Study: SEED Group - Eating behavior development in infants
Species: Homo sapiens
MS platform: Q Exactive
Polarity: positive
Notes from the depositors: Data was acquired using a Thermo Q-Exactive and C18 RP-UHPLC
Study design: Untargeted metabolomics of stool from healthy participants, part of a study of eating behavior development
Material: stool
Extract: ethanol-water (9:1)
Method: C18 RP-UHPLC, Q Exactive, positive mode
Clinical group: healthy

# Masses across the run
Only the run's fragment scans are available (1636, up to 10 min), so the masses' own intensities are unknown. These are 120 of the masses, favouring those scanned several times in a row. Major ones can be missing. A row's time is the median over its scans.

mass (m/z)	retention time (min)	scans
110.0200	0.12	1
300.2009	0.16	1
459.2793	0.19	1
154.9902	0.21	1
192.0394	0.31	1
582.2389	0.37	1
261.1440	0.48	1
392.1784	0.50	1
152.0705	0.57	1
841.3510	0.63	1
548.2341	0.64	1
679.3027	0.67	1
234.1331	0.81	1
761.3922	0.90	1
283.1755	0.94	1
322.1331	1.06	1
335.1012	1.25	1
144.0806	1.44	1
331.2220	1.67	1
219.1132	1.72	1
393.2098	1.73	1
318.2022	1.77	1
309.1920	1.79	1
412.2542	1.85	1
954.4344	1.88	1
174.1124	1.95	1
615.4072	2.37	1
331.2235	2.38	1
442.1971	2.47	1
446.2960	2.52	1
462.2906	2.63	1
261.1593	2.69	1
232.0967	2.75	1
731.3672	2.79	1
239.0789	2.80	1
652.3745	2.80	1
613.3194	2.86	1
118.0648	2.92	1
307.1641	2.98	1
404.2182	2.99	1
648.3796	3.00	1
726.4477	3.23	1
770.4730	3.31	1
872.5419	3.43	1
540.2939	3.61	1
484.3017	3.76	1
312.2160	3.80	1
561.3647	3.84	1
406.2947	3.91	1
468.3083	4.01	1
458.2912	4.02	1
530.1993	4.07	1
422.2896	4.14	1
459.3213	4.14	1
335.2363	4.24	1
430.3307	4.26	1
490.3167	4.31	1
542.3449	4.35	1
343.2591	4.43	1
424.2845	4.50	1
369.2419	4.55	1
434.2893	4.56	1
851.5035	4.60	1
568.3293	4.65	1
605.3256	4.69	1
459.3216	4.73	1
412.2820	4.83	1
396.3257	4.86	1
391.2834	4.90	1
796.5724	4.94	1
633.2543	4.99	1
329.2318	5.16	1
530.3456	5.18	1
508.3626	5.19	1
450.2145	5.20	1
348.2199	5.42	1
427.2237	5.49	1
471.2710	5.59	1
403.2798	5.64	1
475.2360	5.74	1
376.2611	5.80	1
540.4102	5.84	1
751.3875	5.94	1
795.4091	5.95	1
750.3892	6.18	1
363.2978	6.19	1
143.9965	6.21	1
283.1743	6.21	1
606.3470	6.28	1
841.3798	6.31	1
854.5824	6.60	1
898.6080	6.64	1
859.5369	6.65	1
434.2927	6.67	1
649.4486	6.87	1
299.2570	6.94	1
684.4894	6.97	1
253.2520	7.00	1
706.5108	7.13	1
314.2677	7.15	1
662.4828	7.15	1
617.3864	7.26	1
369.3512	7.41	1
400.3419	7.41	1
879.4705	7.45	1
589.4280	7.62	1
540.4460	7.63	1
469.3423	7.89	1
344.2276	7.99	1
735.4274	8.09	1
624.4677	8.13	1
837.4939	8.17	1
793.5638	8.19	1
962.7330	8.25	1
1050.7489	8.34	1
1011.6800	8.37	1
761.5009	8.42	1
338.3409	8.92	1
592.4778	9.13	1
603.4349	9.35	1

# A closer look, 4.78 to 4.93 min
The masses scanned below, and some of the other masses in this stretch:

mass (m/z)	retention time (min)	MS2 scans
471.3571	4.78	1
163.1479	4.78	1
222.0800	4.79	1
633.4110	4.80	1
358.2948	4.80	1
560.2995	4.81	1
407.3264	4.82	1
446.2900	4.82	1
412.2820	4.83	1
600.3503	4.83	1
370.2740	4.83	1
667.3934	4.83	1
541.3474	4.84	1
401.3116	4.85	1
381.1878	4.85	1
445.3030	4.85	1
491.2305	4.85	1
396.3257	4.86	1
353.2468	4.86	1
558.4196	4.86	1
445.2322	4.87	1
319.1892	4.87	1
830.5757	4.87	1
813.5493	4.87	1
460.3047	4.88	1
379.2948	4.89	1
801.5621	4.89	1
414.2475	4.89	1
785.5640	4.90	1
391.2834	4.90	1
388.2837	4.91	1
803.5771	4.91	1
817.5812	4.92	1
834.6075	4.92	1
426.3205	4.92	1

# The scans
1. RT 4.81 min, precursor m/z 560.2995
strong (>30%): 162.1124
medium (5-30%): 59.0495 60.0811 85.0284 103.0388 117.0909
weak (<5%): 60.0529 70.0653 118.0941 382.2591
Candidate ion formulas, none certain: C34H42NO6+, score 0.63; C26H46N3O8S+, score 0.30. Assuming C34H42NO6+: fragment formulas: 162.1124 C7H16NO3+, 117.0909 C6H13O2+, 103.0388 C4H7O3+, 85.0284 C4H5O2+, 70.0653 C4H8N+, 60.0811 C3H10N+, 59.0495 C3H7O+. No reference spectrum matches.

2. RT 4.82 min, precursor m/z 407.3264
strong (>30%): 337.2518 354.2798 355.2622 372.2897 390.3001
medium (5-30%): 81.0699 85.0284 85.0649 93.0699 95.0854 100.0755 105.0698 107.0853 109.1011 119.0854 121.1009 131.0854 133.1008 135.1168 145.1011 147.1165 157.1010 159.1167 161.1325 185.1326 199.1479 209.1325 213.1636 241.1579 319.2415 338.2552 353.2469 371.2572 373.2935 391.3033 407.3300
Ion C24H43N2O3+, likely [M+NH4]+ of C24H39NO3; structure open.
Fragment ions:
  407.3300 = C24H43N2O3+ precursor
  390.3001 = C24H40NO3+ (NH3 lost)
  372.2897 = C24H38NO2+ (H2O + NH3 lost)
  354.2798 = C24H36NO+ (2 H2O + NH3 lost)
  213.1636 = C16H21+
  209.1325 = C16H17+
  199.1479 = C15H19+
  185.1326 = C14H17+
  161.1325 = C12H17+
  159.1167 = C12H15+
  157.1010 = C12H13+
  147.1165 = C11H15+
  145.1011 = C11H13+
  135.1168 = C10H15+
  131.0854 = C10H11+
  121.1009 = C9H13+
  119.0854 = C9H11+
  109.1011 = C8H13+
  107.0853 = C8H11+
  105.0698 = C8H9+
  100.0755 = C5H10NO+
  95.0854 = C7H11+
  93.0699 = C7H9+
  85.0649 = C5H9O+
  85.0284 = C4H5O2+
  81.0699 = C6H9+

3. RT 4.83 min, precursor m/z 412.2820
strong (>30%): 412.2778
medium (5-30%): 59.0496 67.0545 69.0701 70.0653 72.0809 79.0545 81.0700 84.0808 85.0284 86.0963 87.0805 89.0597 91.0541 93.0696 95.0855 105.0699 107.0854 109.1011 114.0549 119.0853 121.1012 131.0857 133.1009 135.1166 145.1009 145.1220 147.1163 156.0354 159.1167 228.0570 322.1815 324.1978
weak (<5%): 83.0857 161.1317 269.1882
Comes out with scan 2, and together they fit one molecule, C24H39NO3, as [M+NH4]+ there and [M+Na]+ here. Going by this scan only: By mass alone: 161.1317 C12H17+, 159.1167 C12H15+, 147.1163 C11H15+, 145.1220 C8H17O2+, 145.1009 C11H13+, 135.1166 C10H15+, 131.0857 C10H11+, 121.1012 C9H13+, 119.0853 C9H11+, 114.0549 C5H8NO2+, 109.1011 C8H13+, 107.0854 C8H11+, 105.0699 C8H9+, 95.0855 C7H11+, 93.0696 C7H9+, 91.0541 C7H7+, 89.0597 C4H9O2+, 87.0805 C5H11O+, 86.0963 C5H12N+, 85.0284 C4H5O2+, 84.0808 C5H10N+, 83.0857 C6H11+, 81.0700 C6H9+, 79.0545 C6H7+, 72.0809 C4H10N+, 70.0653 C4H8N+, 69.0701 C5H9+, 67.0545 C5H7+, 59.0496 C3H7O+. Commonly read as 91.0541 (benzyl or tropylium), 89.0597 (polyethylene glycol unit), 86.0963 (leucine or isoleucine immonium), though other structures fit. Candidate ion formulas, none certain: C19H43NO6P+, score 0.49. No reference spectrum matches.

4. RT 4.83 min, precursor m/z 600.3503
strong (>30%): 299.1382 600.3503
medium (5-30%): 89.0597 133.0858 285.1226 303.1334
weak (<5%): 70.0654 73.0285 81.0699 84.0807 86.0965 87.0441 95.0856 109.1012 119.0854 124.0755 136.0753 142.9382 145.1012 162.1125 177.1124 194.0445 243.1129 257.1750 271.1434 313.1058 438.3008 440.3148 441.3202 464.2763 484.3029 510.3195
By mass alone: 89.0597 C4H9O2+, 81.0699 C6H9+, 70.0654 C4H8N+. Commonly read as 89.0597 (polyethylene glycol unit), though other structures fit. Formula: undetermined. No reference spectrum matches.

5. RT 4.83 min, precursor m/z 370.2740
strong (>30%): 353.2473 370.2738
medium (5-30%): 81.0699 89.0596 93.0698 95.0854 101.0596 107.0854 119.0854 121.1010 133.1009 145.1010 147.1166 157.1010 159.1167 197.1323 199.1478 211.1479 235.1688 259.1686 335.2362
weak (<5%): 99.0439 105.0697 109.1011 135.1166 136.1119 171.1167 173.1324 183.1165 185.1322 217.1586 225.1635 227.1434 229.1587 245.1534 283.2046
Tentative composition C24H36NO2+.
Fragment ions:
  370.2738 = C24H36NO2+ precursor
  353.2473 = C24H33O2+ (NH3 lost)
  335.2362 = C24H31O+ (H2O + NH3 lost)
  283.2046 = C20H27O+ (C4H9NO lost)
  259.1686 = C17H23O2+
  245.1534 = C16H21O2+
  235.1688 = C15H23O2+
  229.1587 = C16H21O+
  227.1434 = C16H19O+
  225.1635 = C17H21+
  217.1586 = C15H21O+
  211.1479 = C16H19+
  199.1478 = C15H19+
  197.1323 = C15H17+
  185.1322 = C14H17+
  183.1165 = C14H15+
  173.1324 = C13H17+
  171.1167 = C13H15+
  159.1167 = C12H15+
  157.1010 = C12H13+
  147.1166 = C11H15+
  145.1010 = C11H13+
  136.1119 = C9H14N+
  135.1166 = C10H15+
  121.1010 = C9H13+
  119.0854 = C9H11+
  109.1011 = C8H13+
  107.0854 = C8H11+
  105.0697 = C8H9+
  101.0596 = C5H9O2+
  99.0439 = C5H7O2+
  95.0854 = C7H11+
  93.0698 = C7H9+
  81.0699 = C6H9+

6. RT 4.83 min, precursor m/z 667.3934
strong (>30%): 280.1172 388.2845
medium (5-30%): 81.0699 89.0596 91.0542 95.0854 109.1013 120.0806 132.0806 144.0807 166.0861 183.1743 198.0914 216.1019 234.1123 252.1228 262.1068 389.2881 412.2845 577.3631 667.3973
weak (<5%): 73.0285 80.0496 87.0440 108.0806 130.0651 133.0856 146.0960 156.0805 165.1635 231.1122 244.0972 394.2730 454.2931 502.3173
Tentative composition C38H55N2O8+.
Fragment ions:
  667.3973 = C38H55N2O8+ precursor
  577.3631 = C35H49N2O5+ (C3H6O3 lost)
  412.2845 = C26H38NO3+
  388.2845 = C24H38NO3+
  280.1172 = C14H18NO5+
  262.1068 = C14H16NO4+
  252.1228 = C13H18NO4+
  234.1123 = C13H16NO3+
  216.1019 = C13H14NO2+
  198.0914 = C13H12NO+
  183.1743 = C12H23O+
  166.0861 = C9H12NO2+
  146.0960 = C10H12N+
  144.0807 = C10H10N+
  132.0806 = C9H10N+
  120.0806 = C8H10N+
  109.1013 = C8H13+
  95.0854 = C7H11+
  91.0542 = C7H7+
  81.0699 = C6H9+

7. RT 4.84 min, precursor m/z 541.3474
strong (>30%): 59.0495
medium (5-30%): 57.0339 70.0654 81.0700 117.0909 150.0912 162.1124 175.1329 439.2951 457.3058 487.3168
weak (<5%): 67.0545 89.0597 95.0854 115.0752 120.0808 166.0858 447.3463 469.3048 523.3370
Tentative composition C28H49N2O8+. Another ion of the same compound would help confirm this.
Fragment ions:
  523.3370 = C28H47N2O7+ (H2O lost)
  487.3168 = C28H43N2O5+ (3 H2O lost)
  457.3058 = C27H41N2O4+
  439.2951 = C27H39N2O3+
  175.1329 = C9H19O3+
  162.1124 = C7H16NO3+
  150.0912 = C9H12NO+
  117.0909 = C6H13O2+
  81.0700 = C6H9+
  70.0654 = C4H8N+
  59.0495 = C3H7O+
  57.0339 = C3H5O+

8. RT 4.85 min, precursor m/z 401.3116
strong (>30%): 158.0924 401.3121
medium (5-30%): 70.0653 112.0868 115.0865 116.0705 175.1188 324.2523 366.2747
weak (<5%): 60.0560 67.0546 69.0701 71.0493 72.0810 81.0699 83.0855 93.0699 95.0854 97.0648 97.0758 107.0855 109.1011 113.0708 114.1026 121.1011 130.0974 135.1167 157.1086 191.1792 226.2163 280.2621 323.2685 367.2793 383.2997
[M+H]+, C20H40N4O4, CCCCCCCCCCCC(O)CC(=O)NC(CCCNC(=N)N)C(=O)O, 3-hydroxytetradecanoyl arginine [level 2] The spectrum does not place double bonds or branches.
Fragment ions:
  401.3121 = C20H41N4O4+ precursor
  383.2997 = C20H39N4O3+ (H2O lost)
  366.2747 = C20H36N3O3+ (H2O + NH3 lost)
  324.2523 = C19H34NO3+ (CH7N3O lost)
  323.2685 = C19H35N2O2+ (CH6N2O2 lost)
  226.2163 = C14H28NO+
  175.1188 = C6H15N4O2+
  158.0924 = C6H12N3O2+
  157.1086 = C6H13N4O+
  130.0974 = C5H12N3O+
  116.0705 = C5H10NO2+
  115.0865 = C5H11N2O+
  114.1026 = C5H12N3+
  113.0708 = C5H9N2O+
  112.0868 = C5H10N3+
  95.0854 = C7H11+
  83.0855 = C6H11+
  72.0810 = C4H10N+
  71.0493 = C4H7O+
  70.0653 = C4H8N+
  69.0701 = C5H9+

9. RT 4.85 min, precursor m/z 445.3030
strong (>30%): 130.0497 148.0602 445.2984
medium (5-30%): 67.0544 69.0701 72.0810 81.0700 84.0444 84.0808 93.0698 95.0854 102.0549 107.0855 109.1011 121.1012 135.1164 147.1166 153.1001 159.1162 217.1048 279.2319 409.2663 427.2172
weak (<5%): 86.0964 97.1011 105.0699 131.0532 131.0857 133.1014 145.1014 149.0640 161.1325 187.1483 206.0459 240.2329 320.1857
Tentative composition C24H42N2NaO4+. This scan alone may not settle the call.
Fragment ions:
  445.2984 = C24H42N2NaO4+ precursor
  320.1857 = C18H26NO4+
  279.2319 = C18H31O2+
  240.2329 = C15H30NO+
  187.1483 = C14H19+
  161.1325 = C12H17+
  159.1162 = C12H15+
  153.1001 = C6H14N2NaO+
  148.0602 = C5H10NO4+
  147.1166 = C11H15+
  145.1014 = C11H13+
  135.1164 = C10H15+
  131.0857 = C10H11+
  130.0497 = C5H8NO3+
  121.1012 = C9H13+
  109.1011 = C8H13+
  107.0855 = C8H11+
  105.0699 = C8H9+
  102.0549 = C4H8NO2+
  97.1011 = C7H13+
  95.0854 = C7H11+
  93.0698 = C7H9+
  86.0964 = C5H12N+
  84.0808 = C5H10N+
  84.0444 = C4H6NO+
  81.0700 = C6H9+
  72.0810 = C4H10N+
  69.0701 = C5H9+
  67.0544 = C5H7+

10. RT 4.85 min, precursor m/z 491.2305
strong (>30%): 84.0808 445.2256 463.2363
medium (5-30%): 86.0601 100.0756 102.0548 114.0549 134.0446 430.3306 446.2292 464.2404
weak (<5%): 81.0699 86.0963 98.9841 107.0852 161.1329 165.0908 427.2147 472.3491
Precursor loses CO to 463.2363, CH2O2 to 445.2256. By mass alone: 114.0549 C5H8NO2+, 102.0548 C4H8NO2+, 100.0756 C5H10NO+, 86.0601 C4H8NO+, 84.0808 C5H10N+. Commonly read as 84.0808 (lysine or pipecolate immonium), though other structures fit. Candidate ion formulas, none certain: C26H36ClN2O5+, score 0.17. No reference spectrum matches.

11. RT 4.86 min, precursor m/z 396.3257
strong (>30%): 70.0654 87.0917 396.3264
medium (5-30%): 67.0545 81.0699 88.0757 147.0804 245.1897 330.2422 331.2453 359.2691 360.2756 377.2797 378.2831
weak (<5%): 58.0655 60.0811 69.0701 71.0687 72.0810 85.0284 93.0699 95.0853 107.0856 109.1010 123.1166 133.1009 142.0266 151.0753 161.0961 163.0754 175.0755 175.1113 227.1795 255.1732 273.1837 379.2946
Tentative composition C27H42NO+.

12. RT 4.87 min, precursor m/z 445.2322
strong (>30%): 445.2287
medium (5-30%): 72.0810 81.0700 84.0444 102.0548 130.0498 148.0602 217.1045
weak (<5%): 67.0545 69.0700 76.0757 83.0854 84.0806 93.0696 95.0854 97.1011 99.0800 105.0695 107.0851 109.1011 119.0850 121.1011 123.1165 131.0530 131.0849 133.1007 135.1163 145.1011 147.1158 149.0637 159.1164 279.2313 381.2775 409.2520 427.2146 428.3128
By mass alone: 159.1164 C12H15+, 145.1011 C11H13+, 135.1163 C10H15+, 131.0849 C10H11+, 130.0498 C5H8NO3+, 123.1165 C9H15+, 121.1011 C9H13+, 119.0850 C9H11+, 109.1011 C8H13+, 107.0851 C8H11+, 105.0695 C8H9+, 102.0548 C4H8NO2+, 97.1011 C7H13+, 95.0854 C7H11+, 93.0696 C7H9+, 84.0806 C5H10N+, 84.0444 C4H6NO+, 83.0854 C6H11+, 81.0700 C6H9+, 76.0757 C3H10NO+, 72.0810 C4H10N+, 69.0700 C5H9+, 67.0545 C5H7+. Commonly read as 84.0444 (glutamate or glutamine fragment), though other structures fit. Candidate ion formulas, none certain: C24H33N2O6+, score 0.39. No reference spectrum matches.

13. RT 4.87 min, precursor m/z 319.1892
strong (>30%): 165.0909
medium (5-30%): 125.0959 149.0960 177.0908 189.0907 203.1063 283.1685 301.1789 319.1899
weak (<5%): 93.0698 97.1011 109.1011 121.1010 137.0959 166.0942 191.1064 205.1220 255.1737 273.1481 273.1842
Composition C19H27O4+; not identified further.
Fragment ions:
  319.1899 = C19H27O4+ precursor
  301.1789 = C19H25O3+ (H2O lost)
  283.1685 = C19H23O2+ (2 H2O lost)
  273.1481 = C17H21O3+ (C2H6O lost)
  255.1737 = C18H23O+ (CH2O2 + H2O lost)
  203.1063 = C13H15O2+
  191.1064 = C12H15O2+
  189.0907 = C12H13O2+
  177.0908 = C11H13O2+
  165.0909 = C10H13O2+
  149.0960 = C10H13O+
  137.0959 = C9H13O+
  125.0959 = C8H13O+
  97.1011 = C7H13+
  93.0698 = C7H9+

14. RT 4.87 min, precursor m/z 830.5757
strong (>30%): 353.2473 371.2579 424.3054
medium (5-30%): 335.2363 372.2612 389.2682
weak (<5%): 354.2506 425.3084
Likely 3-Dehydrocholic acid, CC(CCC(=O)O)C1CCC2C3C(O)CC4CC(=O)CCC4(C)C3CC(O)C12C or a close isomer (C24H38O5, [2M+NH4]+). Another ion of the same compound would help confirm this.
Fragment ions:
  424.3054 = C24H42NO5+
  389.2682 = C24H37O4+
  371.2579 = C24H35O3+
  353.2473 = C24H33O2+
  335.2363 = C24H31O+

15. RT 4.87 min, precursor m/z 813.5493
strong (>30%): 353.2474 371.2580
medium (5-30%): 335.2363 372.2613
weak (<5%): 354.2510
Elutes with scan 14, and the two masses fit one molecule, C24H38O5, as [2M+NH4]+ there and [2M+H]+ here. That would make the ion C48H77O10+.
Fragment ions:
  371.2580 = C24H35O3+
  353.2474 = C24H33O2+
  335.2363 = C24H31O+

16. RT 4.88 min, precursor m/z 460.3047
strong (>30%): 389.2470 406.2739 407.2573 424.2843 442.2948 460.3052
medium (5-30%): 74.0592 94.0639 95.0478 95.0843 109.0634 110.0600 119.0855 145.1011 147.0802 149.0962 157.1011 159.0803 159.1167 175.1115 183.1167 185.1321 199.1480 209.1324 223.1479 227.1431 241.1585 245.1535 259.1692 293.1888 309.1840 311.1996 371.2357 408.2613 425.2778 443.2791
Composition C27H42NO5+; not identified further.
Fragment ions:
  460.3052 = C27H42NO5+ precursor
  443.2791 = C27H39O5+ (NH3 lost)
  442.2948 = C27H40NO4+ (H2O lost)
  424.2843 = C27H38NO3+ (2 H2O lost)
  407.2573 = C27H35O3+ (2 H2O + NH3 lost)
  406.2739 = C27H36NO2+ (3 H2O lost)
  389.2470 = C27H33O2+
  371.2357 = C27H31O+
  311.1996 = C21H27O2+
  259.1692 = C17H23O2+
  245.1535 = C16H21O2+
  241.1585 = C17H21O+
  227.1431 = C16H19O+
  223.1479 = C17H19+
  209.1324 = C16H17+
  199.1480 = C15H19+
  185.1321 = C14H17+
  183.1167 = C14H15+
  175.1115 = C12H15O+
  159.1167 = C12H15+
  159.0803 = C11H11O+
  157.1011 = C12H13+
  149.0962 = C10H13O+
  147.0802 = C10H11O+
  145.1011 = C11H13+
  119.0855 = C9H11+
  110.0600 = C6H8NO+
  74.0592 = C3H8NO+

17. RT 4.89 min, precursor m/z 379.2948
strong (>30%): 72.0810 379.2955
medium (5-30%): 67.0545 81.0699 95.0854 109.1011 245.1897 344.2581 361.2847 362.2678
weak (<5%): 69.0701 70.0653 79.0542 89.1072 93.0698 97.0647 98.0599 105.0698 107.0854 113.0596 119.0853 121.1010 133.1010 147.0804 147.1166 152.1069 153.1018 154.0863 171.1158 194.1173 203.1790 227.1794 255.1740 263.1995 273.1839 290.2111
Composition C22H39N2O3+; not identified further.
Fragment ions:
  379.2955 = C22H39N2O3+ precursor
  362.2678 = C22H36NO3+ (NH3 lost)
  361.2847 = C22H37N2O2+ (H2O lost)
  344.2581 = C22H34NO2+ (H2O + NH3 lost)
  263.1995 = C17H27O2+
  245.1897 = C17H25O+
  203.1790 = C15H23+
  194.1173 = C11H16NO2+
  171.1158 = C13H15+
  154.0863 = C8H12NO2+
  153.1018 = C8H13N2O+
  152.1069 = C9H14NO+
  147.1166 = C11H15+
  147.0804 = C10H11O+
  121.1010 = C9H13+
  119.0853 = C9H11+
  113.0596 = C6H9O2+
  109.1011 = C8H13+
  107.0854 = C8H11+
  98.0599 = C5H8NO+
  97.0647 = C6H9O+
  95.0854 = C7H11+
  93.0698 = C7H9+
  81.0699 = C6H9+
  79.0542 = C6H7+
  72.0810 = C4H10N+
  70.0653 = C4H8N+
  69.0701 = C5H9+
  67.0545 = C5H7+

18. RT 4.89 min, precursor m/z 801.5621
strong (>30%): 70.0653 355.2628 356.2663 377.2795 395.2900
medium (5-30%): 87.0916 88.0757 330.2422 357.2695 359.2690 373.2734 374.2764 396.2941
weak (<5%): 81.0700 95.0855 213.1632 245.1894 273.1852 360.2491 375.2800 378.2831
By mass alone: 88.0757 C4H10NO+, 87.0916 C4H11N2+, 70.0653 C4H8N+. Commonly read as 70.0653 (proline immonium), though other structures fit. Formula: undetermined. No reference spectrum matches.

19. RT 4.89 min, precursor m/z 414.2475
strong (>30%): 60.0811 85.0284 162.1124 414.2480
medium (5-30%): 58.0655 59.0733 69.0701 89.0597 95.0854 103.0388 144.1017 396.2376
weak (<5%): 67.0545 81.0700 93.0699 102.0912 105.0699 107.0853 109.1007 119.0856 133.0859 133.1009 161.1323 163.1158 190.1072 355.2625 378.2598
Ion C21H36NO7+, likely [M+H]+ of C21H35NO7; structure open.
Fragment ions:
  414.2480 = C21H36NO7+ precursor
  396.2376 = C21H34NO6+ (H2O lost)
  162.1124 = C7H16NO3+
  161.1323 = C12H17+
  144.1017 = C7H14NO2+
  109.1007 = C8H13+
  107.0853 = C8H11+
  103.0388 = C4H7O3+
  95.0854 = C7H11+
  93.0699 = C7H9+
  89.0597 = C4H9O2+
  85.0284 = C4H5O2+
  81.0700 = C6H9+
  69.0701 = C5H9+
  67.0545 = C5H7+
  60.0811 = C3H10N+
  58.0655 = C3H8N+

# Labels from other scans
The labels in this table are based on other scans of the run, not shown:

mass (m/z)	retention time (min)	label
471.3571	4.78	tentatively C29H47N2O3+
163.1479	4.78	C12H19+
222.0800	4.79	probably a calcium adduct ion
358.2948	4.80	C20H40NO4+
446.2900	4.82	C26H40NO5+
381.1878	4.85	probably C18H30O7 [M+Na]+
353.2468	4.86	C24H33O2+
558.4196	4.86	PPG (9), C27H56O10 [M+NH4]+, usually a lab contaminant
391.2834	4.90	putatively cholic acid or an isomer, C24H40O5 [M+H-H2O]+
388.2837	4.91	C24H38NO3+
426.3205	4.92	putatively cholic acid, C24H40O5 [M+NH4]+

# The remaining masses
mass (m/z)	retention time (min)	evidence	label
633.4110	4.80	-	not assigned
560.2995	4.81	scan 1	not assigned
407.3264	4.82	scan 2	probably C24H39NO3 [M+NH4]+
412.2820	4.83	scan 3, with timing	probably [M+Na]+ of the molecule that gives 407.3264 (C24H39NO3)
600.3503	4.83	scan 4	not assigned
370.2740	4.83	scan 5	tentatively C24H36NO2+
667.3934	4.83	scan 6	tentatively C38H55N2O8+
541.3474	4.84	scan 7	tentatively C28H49N2O8+
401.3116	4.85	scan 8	putatively 3-hydroxytetradecanoyl arginine or an isomer, C20H40N4O4 [M+H]+
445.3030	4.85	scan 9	tentatively C24H42N2NaO4+
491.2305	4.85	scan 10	not assigned
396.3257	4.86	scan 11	tentatively C27H42NO+
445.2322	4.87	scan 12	not assigned
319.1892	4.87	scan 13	C19H27O4+
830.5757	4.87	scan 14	likely 3-Dehydrocholic acid or an isomer, C24H38O5 [2M+NH4]+
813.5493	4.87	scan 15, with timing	probably [2M+H]+ of the molecule that gives 830.5757 (likely 3-Dehydrocholic acid or an isomer)
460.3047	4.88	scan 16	C27H42NO5+
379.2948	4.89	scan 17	C22H39N2O3+
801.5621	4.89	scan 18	not assigned
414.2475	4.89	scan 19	probably C21H35NO7 [M+H]+
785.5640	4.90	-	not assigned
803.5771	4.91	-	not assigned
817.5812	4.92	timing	probably [2M+H]+ of the molecule that gives 426.3205 (putatively cholic acid)
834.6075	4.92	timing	probably [2M+NH4]+ of the molecule that gives 426.3205 (putatively cholic acid)

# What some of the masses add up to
- At 4.82 min, 2 masses probably come from one molecule, C24H39NO3: 407.3264 [M+NH4]+ and 412.2820 [M+Na]+.
- At 4.87 min, 2 masses probably come from one molecule, likely 3-Dehydrocholic acid or an isomer (C24H38O5): 830.5757 [2M+NH4]+ and 813.5493 [2M+H]+.
- At 4.92 min, 3 masses probably come from one molecule, putatively cholic acid (C24H40O5): 426.3205 [M+NH4]+, 817.5812 [2M+H]+ and 834.6075 [2M+NH4]+.